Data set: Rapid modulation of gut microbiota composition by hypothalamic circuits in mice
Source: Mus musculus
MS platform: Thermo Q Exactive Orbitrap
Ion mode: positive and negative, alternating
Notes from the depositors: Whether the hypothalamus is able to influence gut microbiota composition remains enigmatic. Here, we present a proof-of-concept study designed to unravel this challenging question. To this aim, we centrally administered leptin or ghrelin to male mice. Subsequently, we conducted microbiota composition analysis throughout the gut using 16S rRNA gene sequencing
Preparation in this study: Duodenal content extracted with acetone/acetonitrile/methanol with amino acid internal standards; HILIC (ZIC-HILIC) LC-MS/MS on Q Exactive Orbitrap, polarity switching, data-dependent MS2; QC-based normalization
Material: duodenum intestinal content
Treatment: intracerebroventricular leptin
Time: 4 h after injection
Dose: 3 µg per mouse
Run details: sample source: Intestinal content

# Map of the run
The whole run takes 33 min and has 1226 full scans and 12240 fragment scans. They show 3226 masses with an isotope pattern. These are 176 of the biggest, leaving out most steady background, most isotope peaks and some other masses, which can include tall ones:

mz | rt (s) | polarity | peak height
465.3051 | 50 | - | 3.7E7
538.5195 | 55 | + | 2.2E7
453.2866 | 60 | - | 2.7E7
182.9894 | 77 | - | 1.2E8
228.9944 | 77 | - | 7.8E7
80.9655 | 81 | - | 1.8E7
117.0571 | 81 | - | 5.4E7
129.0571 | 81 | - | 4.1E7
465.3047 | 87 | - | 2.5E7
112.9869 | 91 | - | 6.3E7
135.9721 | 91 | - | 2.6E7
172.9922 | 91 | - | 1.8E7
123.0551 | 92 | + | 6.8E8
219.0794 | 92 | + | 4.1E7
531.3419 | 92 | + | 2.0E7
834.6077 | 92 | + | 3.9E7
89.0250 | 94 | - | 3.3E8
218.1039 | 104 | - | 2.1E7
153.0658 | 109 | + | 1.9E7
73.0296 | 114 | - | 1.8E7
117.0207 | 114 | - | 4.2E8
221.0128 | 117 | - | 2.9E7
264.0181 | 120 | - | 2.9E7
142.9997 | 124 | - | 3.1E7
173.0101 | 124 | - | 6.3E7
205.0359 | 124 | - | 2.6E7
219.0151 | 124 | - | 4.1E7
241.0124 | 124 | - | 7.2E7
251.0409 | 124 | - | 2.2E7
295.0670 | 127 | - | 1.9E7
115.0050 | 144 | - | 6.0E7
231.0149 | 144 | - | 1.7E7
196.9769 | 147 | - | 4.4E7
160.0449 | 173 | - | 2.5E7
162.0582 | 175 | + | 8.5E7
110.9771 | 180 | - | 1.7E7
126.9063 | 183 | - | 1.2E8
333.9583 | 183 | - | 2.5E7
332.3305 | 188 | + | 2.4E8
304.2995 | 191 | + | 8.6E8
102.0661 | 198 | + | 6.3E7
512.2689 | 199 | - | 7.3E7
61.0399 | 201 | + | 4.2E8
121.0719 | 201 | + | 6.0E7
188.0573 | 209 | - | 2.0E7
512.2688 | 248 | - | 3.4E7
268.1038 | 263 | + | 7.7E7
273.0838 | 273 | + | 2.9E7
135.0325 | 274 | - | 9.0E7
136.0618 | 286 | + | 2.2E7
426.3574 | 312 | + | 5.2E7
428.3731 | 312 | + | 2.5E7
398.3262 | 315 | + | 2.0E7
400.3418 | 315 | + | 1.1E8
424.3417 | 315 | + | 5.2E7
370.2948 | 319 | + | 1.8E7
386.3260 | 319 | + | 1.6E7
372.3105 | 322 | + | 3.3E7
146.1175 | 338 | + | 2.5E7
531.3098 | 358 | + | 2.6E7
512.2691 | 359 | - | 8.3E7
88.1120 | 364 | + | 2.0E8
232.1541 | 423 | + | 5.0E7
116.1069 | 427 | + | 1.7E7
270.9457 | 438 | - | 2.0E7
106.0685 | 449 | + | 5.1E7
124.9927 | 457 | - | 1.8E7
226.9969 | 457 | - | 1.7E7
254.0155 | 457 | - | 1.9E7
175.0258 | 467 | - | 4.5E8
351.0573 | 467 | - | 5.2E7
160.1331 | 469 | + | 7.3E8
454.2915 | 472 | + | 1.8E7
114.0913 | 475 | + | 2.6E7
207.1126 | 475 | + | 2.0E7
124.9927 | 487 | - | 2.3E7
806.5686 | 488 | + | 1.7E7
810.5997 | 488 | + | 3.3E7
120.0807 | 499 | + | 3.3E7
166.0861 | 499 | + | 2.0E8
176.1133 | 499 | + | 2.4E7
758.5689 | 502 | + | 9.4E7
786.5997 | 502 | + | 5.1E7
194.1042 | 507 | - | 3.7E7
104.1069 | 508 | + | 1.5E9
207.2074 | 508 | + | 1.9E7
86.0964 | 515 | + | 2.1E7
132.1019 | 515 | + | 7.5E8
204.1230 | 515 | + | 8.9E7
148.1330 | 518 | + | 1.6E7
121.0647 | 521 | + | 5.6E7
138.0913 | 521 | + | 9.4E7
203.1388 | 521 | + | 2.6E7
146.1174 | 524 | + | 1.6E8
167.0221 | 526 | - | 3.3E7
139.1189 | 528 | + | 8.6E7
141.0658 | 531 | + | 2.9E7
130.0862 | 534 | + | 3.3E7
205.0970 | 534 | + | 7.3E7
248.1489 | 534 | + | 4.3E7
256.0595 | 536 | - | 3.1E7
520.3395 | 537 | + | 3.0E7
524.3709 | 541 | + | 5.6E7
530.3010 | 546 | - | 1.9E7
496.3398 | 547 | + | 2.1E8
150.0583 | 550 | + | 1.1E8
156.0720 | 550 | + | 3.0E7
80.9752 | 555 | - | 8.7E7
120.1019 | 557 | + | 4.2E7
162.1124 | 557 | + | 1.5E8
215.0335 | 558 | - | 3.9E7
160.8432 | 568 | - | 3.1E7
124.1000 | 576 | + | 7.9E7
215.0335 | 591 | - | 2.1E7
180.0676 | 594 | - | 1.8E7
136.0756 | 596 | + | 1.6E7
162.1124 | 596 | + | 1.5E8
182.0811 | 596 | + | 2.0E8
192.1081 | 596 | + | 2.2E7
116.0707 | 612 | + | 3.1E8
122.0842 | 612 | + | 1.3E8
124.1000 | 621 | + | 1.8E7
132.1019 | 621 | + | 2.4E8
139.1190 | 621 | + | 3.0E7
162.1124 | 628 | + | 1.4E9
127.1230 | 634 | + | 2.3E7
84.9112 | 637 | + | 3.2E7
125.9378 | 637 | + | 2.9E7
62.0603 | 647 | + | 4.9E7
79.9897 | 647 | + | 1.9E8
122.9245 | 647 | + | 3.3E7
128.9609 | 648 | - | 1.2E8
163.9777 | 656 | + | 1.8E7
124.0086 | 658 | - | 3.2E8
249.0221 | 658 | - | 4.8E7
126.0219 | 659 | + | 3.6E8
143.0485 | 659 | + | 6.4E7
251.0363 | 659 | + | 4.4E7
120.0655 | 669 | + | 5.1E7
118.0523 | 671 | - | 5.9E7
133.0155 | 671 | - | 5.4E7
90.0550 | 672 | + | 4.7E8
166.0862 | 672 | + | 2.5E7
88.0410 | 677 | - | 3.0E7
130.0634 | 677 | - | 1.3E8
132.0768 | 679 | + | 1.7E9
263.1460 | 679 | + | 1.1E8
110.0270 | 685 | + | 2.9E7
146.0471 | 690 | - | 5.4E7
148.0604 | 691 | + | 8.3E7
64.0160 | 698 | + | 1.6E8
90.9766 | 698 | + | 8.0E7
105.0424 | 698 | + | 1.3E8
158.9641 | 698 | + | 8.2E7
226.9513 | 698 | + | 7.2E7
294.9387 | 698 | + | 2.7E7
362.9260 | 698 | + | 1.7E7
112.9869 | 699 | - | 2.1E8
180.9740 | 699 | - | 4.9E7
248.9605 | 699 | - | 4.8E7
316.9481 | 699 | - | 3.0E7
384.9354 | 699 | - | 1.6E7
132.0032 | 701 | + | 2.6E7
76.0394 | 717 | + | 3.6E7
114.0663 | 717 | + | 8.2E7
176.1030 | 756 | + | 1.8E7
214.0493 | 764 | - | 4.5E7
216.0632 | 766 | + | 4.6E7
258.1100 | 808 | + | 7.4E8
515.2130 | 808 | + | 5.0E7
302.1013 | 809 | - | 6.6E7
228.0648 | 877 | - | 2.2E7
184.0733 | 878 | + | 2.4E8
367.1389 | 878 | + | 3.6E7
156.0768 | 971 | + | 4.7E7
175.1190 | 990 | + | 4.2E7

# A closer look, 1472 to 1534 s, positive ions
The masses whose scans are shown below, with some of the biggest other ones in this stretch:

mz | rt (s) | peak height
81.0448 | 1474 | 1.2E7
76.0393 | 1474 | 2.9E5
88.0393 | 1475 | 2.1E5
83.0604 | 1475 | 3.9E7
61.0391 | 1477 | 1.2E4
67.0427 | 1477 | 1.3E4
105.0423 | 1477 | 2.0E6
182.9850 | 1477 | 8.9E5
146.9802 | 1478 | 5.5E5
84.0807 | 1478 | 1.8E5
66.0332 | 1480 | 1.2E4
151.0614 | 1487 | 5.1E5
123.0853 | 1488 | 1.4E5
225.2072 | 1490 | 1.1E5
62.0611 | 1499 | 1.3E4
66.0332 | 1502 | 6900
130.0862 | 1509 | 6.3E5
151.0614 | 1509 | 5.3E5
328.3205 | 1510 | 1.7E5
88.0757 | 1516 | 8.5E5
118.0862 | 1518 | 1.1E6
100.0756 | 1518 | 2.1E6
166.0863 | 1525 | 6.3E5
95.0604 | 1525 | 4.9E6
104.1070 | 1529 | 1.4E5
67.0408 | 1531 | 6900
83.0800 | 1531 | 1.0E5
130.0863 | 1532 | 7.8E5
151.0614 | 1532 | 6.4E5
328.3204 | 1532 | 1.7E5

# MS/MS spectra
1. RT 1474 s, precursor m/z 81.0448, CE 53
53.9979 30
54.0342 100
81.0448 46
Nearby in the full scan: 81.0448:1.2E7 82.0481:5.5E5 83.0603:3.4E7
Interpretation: Likely formula C4H4N2 ([M+H]+, ion C4H5N2+). Confidence 0.86.
Annotated peaks: 54.0342 C3H4N+; 81.0448 C4H5N2+ precursor
Candidates for C4H4N2 [M+H]+, with the chance of each: Pyridazine, c1ccnnc1 (11%); Pyrimidine, c1cncnc1 (11%); Pyrazine, c1cnccn1 (5%); none of these (73%)

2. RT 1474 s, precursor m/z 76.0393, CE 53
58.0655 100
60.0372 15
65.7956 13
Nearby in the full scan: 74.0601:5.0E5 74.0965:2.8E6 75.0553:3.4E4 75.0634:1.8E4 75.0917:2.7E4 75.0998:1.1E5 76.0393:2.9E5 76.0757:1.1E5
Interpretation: The ion is C2H6NO2+. This scan alone may not settle the call. Some main peaks are unassigned, so the spectrum may be mixed.

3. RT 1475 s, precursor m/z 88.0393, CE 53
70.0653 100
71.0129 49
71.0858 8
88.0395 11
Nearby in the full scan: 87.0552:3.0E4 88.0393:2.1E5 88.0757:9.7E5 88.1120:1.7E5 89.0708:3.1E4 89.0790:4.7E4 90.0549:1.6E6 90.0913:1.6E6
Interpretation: The ion is C3H6NO2+. The spectrum may be mixed.

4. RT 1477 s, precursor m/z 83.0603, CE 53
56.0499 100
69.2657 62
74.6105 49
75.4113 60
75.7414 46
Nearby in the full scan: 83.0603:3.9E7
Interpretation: The ion is C4H7N2+. This scan alone may not settle the call. Some main peaks are unassigned, so the spectrum may be mixed.

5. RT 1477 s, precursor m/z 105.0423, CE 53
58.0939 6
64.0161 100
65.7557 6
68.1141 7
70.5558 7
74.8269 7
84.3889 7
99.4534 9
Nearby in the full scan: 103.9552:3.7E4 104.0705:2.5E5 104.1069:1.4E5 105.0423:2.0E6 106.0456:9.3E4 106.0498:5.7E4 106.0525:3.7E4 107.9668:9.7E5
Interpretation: Ion formula probably C4H6N2Na+. This scan alone may not settle the call. Confidence 0.82.
Annotated peaks: 64.0161 C2H3NNa+

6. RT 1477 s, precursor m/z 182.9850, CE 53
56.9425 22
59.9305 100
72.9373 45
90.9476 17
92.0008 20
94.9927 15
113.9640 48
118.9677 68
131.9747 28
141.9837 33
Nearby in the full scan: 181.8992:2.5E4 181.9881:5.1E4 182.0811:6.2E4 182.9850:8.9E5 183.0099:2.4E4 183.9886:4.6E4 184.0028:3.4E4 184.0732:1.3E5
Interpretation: Reads as inorganic or metal-containing ion. Confidence 0.80.

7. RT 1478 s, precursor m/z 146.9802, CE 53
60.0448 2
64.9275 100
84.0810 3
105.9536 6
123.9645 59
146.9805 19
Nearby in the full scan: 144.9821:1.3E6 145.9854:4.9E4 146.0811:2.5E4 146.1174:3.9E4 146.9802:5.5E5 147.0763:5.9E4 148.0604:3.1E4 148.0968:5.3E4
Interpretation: Reads as inorganic or metal-containing ion. Confidence 0.80.

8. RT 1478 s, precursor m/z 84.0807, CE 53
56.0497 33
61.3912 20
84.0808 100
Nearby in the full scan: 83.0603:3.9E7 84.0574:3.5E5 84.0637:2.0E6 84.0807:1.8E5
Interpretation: Likely formula C5H9N ([M+H]+, ion C5H10N+). This scan alone may not settle the call. Confidence 0.76. The spectrum may be mixed.
Annotated peaks: 56.0497 C3H6N+; 84.0808 C5H10N+ precursor
Candidates for C5H9N [M+H]+, with the chance of each: Pentanenitrile, CCCCC#N (13%); none of these (87%)

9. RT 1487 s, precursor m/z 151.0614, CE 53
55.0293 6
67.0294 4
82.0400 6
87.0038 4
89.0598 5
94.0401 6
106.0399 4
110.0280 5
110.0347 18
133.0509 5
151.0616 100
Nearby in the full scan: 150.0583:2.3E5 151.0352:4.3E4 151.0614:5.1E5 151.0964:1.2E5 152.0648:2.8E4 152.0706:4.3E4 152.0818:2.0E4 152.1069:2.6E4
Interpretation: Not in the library, but it fragments like Hypoxanthine (O=c1[nH]cnc2[nH]cnc12) offset by +14.0157 = +CH2. Formula C6H6N4O, [M+H]+. The formula is firmer than the structure.
Annotated peaks: 55.0293 C2H3N2+; 67.0294 C3H3N2+; 82.0400 C3H4N3+; 94.0401 C4H4N3+; 106.0399 C5H4N3+; 110.0347 C4H4N3O+; 133.0509 C6H5N4+; 151.0616 C6H7N4O+ precursor

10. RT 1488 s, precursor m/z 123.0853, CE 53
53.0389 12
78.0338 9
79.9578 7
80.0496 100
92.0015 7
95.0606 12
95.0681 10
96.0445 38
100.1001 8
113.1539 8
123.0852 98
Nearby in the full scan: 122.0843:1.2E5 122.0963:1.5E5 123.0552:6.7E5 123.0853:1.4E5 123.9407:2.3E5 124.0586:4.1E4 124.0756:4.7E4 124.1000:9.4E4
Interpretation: Formula: undetermined. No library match. The spectrum may be mixed.

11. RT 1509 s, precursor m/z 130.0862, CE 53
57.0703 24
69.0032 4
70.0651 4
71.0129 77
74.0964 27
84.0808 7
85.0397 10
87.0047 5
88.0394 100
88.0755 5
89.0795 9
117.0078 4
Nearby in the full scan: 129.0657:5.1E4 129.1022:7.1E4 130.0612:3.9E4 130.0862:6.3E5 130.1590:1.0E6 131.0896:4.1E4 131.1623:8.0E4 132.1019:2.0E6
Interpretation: Likely formula C6H11NO2 ([M+H]+, ion C6H12NO2+). Confidence 0.94.
Annotated peaks: 57.0703 C4H9+; 70.0651 C4H8N+; 71.0129 C3H3O2+; 74.0964 C4H12N+; 84.0808 C5H10N+; 88.0394 C3H6NO2+; 88.0755 C4H10NO+
Candidates for C6H11NO2 [M+H]+, with the chance of each: CC(C)NC(=O)C=CO (in silico) (9%); 3-propoxyprop-2-enamide, CCCOC=CC(N)=O (3%); 3-hydroxy-N-propylprop-2-enamide, CCCNC(=O)C=CO (3%); none of these (85%)

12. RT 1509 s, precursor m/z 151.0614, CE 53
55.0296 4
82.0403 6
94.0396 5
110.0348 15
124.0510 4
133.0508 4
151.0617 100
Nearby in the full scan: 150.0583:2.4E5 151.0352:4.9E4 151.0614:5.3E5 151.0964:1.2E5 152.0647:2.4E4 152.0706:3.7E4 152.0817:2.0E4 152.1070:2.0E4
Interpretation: The ion is C6H7N4O+. Confidence 1.00. Likely class: Imidazopyrimidines.
Annotated peaks: 55.0296 C2H3N2+; 82.0403 C3H4N3+; 94.0396 C4H4N3+; 110.0348 C4H4N3O+; 124.0510 C5H6N3O+; 133.0508 C6H5N4+; 151.0617 C6H7N4O+ precursor

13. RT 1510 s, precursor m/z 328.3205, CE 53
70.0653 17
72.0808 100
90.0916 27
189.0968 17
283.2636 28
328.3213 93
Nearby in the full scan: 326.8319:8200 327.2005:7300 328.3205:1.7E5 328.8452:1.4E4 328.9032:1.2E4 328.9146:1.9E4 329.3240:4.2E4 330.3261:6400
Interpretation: Likely formula C20H41NO2 ([M+H]+, ion C20H42NO2+). Confidence 0.99. Likely class: Fatty Acyls.
Annotated peaks: 70.0653 C4H8N+; 72.0808 C4H10N+; 90.0916 C4H12NO+; 283.2636 C18H35O2+; 328.3213 C20H42NO2+ precursor
Candidates for C20H41NO2 [M+H]+, with the chance of each: 1-(dimethylamino)ethyl hexadecanoate, CCCCCCCCCCCCCCCC(=O)OC(C)N(C)C (25%); 2-(dimethylamino)ethyl hexadecanoate, CCCCCCCCCCCCCCCC(=O)OCCN(C)C (17%); none of these (58%)

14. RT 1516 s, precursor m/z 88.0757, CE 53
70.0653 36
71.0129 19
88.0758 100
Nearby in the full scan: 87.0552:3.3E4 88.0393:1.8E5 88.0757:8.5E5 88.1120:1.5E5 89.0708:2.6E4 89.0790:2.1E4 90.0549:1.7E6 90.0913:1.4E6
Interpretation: Likely formula C4H9NO ([M+H]+, ion C4H10NO+). Confidence 0.93.
Annotated peaks: 70.0653 C4H8N+; 88.0758 C4H10NO+ precursor
Candidates for C4H9NO [M+H]+, with the chance of each: 2-(1-Aziridinyl)ethanol, OCCN1CC1 (15%); pyrrolidin-3-ol, OC1CCNC1 (6%); Morpholine, C1COCCN1 (6%); 3-aminobutan-2-one, CC(=O)C(C)N (4%); none of these (69%)

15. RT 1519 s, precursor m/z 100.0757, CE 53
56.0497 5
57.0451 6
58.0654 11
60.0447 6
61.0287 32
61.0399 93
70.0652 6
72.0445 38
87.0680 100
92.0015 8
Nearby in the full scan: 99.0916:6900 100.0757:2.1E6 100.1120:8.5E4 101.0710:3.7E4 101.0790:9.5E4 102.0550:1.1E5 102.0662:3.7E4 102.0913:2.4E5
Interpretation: The ion is C5H10NO+. Confidence 0.90.
Annotated peaks: 56.0497 C3H6N+; 58.0654 C3H8N+; 60.0447 C2H6NO+; 70.0652 C4H8N+; 72.0445 C3H6NO+

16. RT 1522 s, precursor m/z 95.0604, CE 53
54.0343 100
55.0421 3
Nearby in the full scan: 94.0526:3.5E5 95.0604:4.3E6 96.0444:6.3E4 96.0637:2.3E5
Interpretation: The ion is C5H7N2+. Confidence 1.00.
Annotated peaks: 54.0343 C3H4N+

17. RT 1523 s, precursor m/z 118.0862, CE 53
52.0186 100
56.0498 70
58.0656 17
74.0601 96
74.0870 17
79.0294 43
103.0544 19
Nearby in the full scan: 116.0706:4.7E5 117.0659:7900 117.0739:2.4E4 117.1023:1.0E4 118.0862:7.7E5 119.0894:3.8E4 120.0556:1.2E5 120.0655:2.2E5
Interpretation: The ion is C5H12NO2+. Confidence 0.99.
Annotated peaks: 52.0186 C3H2N+; 56.0498 C3H6N+; 58.0656 C3H8N+; 74.0601 C3H8NO+

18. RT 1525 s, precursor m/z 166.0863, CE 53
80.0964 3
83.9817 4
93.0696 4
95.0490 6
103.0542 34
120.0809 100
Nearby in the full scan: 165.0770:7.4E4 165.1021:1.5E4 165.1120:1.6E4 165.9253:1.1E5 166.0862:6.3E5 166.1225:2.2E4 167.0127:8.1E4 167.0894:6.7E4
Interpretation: [M+H]+ of C9H11NO2: Phenylalanine, NC(Cc1ccccc1)C(=O)O. Confidence 0.95.
Annotated peaks: 93.0696 C7H9+ from *Cc1ccccc1; 95.0490 C6H7O+; 103.0542 C8H7+; 120.0809 C8H10N+ phenylalanine immonium
Candidates for C9H11NO2 [M+H]+, with the chance of each: Phenylalanine, NC(Cc1ccccc1)C(=O)O (95%); none of these (5%)

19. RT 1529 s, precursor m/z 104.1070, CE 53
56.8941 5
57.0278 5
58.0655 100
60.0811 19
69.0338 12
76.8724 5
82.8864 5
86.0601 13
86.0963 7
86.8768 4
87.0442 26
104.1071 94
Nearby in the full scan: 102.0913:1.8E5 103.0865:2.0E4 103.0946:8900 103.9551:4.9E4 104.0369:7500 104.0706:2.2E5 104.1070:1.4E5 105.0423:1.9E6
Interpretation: [M]+ of C5H14NO: Choline, C[N+](C)(C)CCO. Confidence 0.93.
Annotated peaks: 58.0655 C3H8N+ dimethyliminium; 60.0811 C3H10N+ protonated trimethylamine; 86.0963 C5H12N+; 104.1071 C5H14NO+ precursor
Candidates for C5H14NO [M]+, with the chance of each: Choline, C[N+](C)(C)CCO (93%); none of these (7%)

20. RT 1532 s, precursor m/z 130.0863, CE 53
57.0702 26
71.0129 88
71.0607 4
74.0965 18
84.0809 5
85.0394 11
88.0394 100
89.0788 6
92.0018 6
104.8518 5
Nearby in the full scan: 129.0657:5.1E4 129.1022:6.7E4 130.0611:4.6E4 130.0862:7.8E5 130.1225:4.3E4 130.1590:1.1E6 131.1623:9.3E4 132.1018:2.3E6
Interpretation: Likely formula C6H11NO2 ([M+H]+, ion C6H12NO2+). Confidence 0.95.
Annotated peaks: 57.0702 C4H9+; 71.0129 C3H3O2+; 74.0965 C4H12N+; 84.0809 C5H10N+; 88.0394 C3H6NO2+
Candidates for C6H11NO2 [M+H]+, with the chance of each: CC(C)NC(=O)C=CO (in silico) (9%); 3-propoxyprop-2-enamide, CCCOC=CC(N)=O (3%); 3-hydroxy-N-propylprop-2-enamide, CCCNC(=O)C=CO (3%); none of these (85%)

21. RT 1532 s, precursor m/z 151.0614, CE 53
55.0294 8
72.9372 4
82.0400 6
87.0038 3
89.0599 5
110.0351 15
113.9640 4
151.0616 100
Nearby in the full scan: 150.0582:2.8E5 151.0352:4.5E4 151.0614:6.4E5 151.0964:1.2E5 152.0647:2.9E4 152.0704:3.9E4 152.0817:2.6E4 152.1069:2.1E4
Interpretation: The ion is C6H7N4O+. Confidence 0.99.
Annotated peaks: 55.0294 C2H3N2+; 82.0400 C3H4N3+; 110.0351 C4H4N3O+; 151.0616 C6H7N4O+ precursor

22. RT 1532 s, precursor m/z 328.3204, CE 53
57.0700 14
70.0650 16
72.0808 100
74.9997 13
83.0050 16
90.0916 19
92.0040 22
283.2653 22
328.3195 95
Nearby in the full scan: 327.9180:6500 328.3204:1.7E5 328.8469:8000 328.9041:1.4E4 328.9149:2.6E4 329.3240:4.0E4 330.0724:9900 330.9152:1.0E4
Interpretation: Likely formula C20H41NO2 ([M+H]+, ion C20H42NO2+). Confidence 0.97.
Annotated peaks: 57.0700 C4H9+; 70.0650 C4H8N+; 72.0808 C4H10N+; 90.0916 C4H12NO+; 328.3195 C20H42NO2+ precursor
Candidates for C20H41NO2 [M+H]+, with the chance of each: 2-(dimethylamino)ethyl hexadecanoate, CCCCCCCCCCCCCCCC(=O)OCCN(C)C (16%); 1-(dimethylamino)ethyl hexadecanoate, CCCCCCCCCCCCCCCC(=O)OC(C)N(C)C (9%); none of these (75%)

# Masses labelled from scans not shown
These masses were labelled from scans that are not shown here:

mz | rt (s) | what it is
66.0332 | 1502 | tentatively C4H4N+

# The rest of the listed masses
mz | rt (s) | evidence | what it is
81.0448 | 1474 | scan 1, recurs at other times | probably C4H4N2 [M+H]+ (perhaps background, or a peak's tail)
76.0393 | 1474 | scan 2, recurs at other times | probably C2H6NO2+ (the spectrum may be mixed) (perhaps background, or a peak's tail)
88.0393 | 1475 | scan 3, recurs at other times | probably C3H6NO2+ (the spectrum may be mixed) (perhaps background, or a peak's tail)
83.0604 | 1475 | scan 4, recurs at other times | probably C4H7N2+ (the spectrum may be mixed) (perhaps background, or a peak's tail)
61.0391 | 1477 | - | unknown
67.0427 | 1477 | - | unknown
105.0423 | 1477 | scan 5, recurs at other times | tentatively C4H6N2Na+ (perhaps background, or a peak's tail)
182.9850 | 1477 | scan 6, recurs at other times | probably an inorganic or metal-containing ion (perhaps background, or a peak's tail)
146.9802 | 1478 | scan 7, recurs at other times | probably an inorganic or metal-containing ion (perhaps background, or a peak's tail)
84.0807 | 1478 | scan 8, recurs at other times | probably C5H9N [M+H]+ (the spectrum may be mixed) (perhaps background, or a peak's tail)
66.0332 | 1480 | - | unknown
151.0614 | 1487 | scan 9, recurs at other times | probably C6H6N4O [M+H]+ (perhaps background, or a peak's tail)
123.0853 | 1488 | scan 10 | unknown
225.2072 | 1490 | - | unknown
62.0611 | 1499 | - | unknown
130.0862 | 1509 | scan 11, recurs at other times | probably C6H11NO2 [M+H]+ (perhaps background, or a peak's tail)
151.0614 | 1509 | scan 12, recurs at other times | C6H7N4O+ (perhaps background, or a peak's tail)
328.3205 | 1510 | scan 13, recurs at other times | probably C20H41NO2 [M+H]+ (perhaps background, or a peak's tail)
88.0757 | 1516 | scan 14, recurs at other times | probably C4H9NO [M+H]+ (perhaps background, or a peak's tail)
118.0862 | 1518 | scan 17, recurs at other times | C5H12NO2+ (perhaps background, or a peak's tail)
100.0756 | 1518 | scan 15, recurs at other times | C5H10NO+ (perhaps background, or a peak's tail)
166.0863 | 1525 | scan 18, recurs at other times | Phenylalanine, C9H11NO2 [M+H]+ (perhaps background, or a peak's tail)
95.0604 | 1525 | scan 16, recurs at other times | C5H7N2+ (perhaps background, or a peak's tail)
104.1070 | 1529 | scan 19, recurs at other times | Choline, C5H14NO [M]+ (perhaps background, or a peak's tail)
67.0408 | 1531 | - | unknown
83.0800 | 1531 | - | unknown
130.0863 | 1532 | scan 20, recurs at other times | probably C6H11NO2 [M+H]+ (perhaps background, or a peak's tail)
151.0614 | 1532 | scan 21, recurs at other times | C6H7N4O+ (perhaps background, or a peak's tail)
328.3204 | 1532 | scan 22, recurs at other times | probably C20H41NO2 [M+H]+ (perhaps background, or a peak's tail)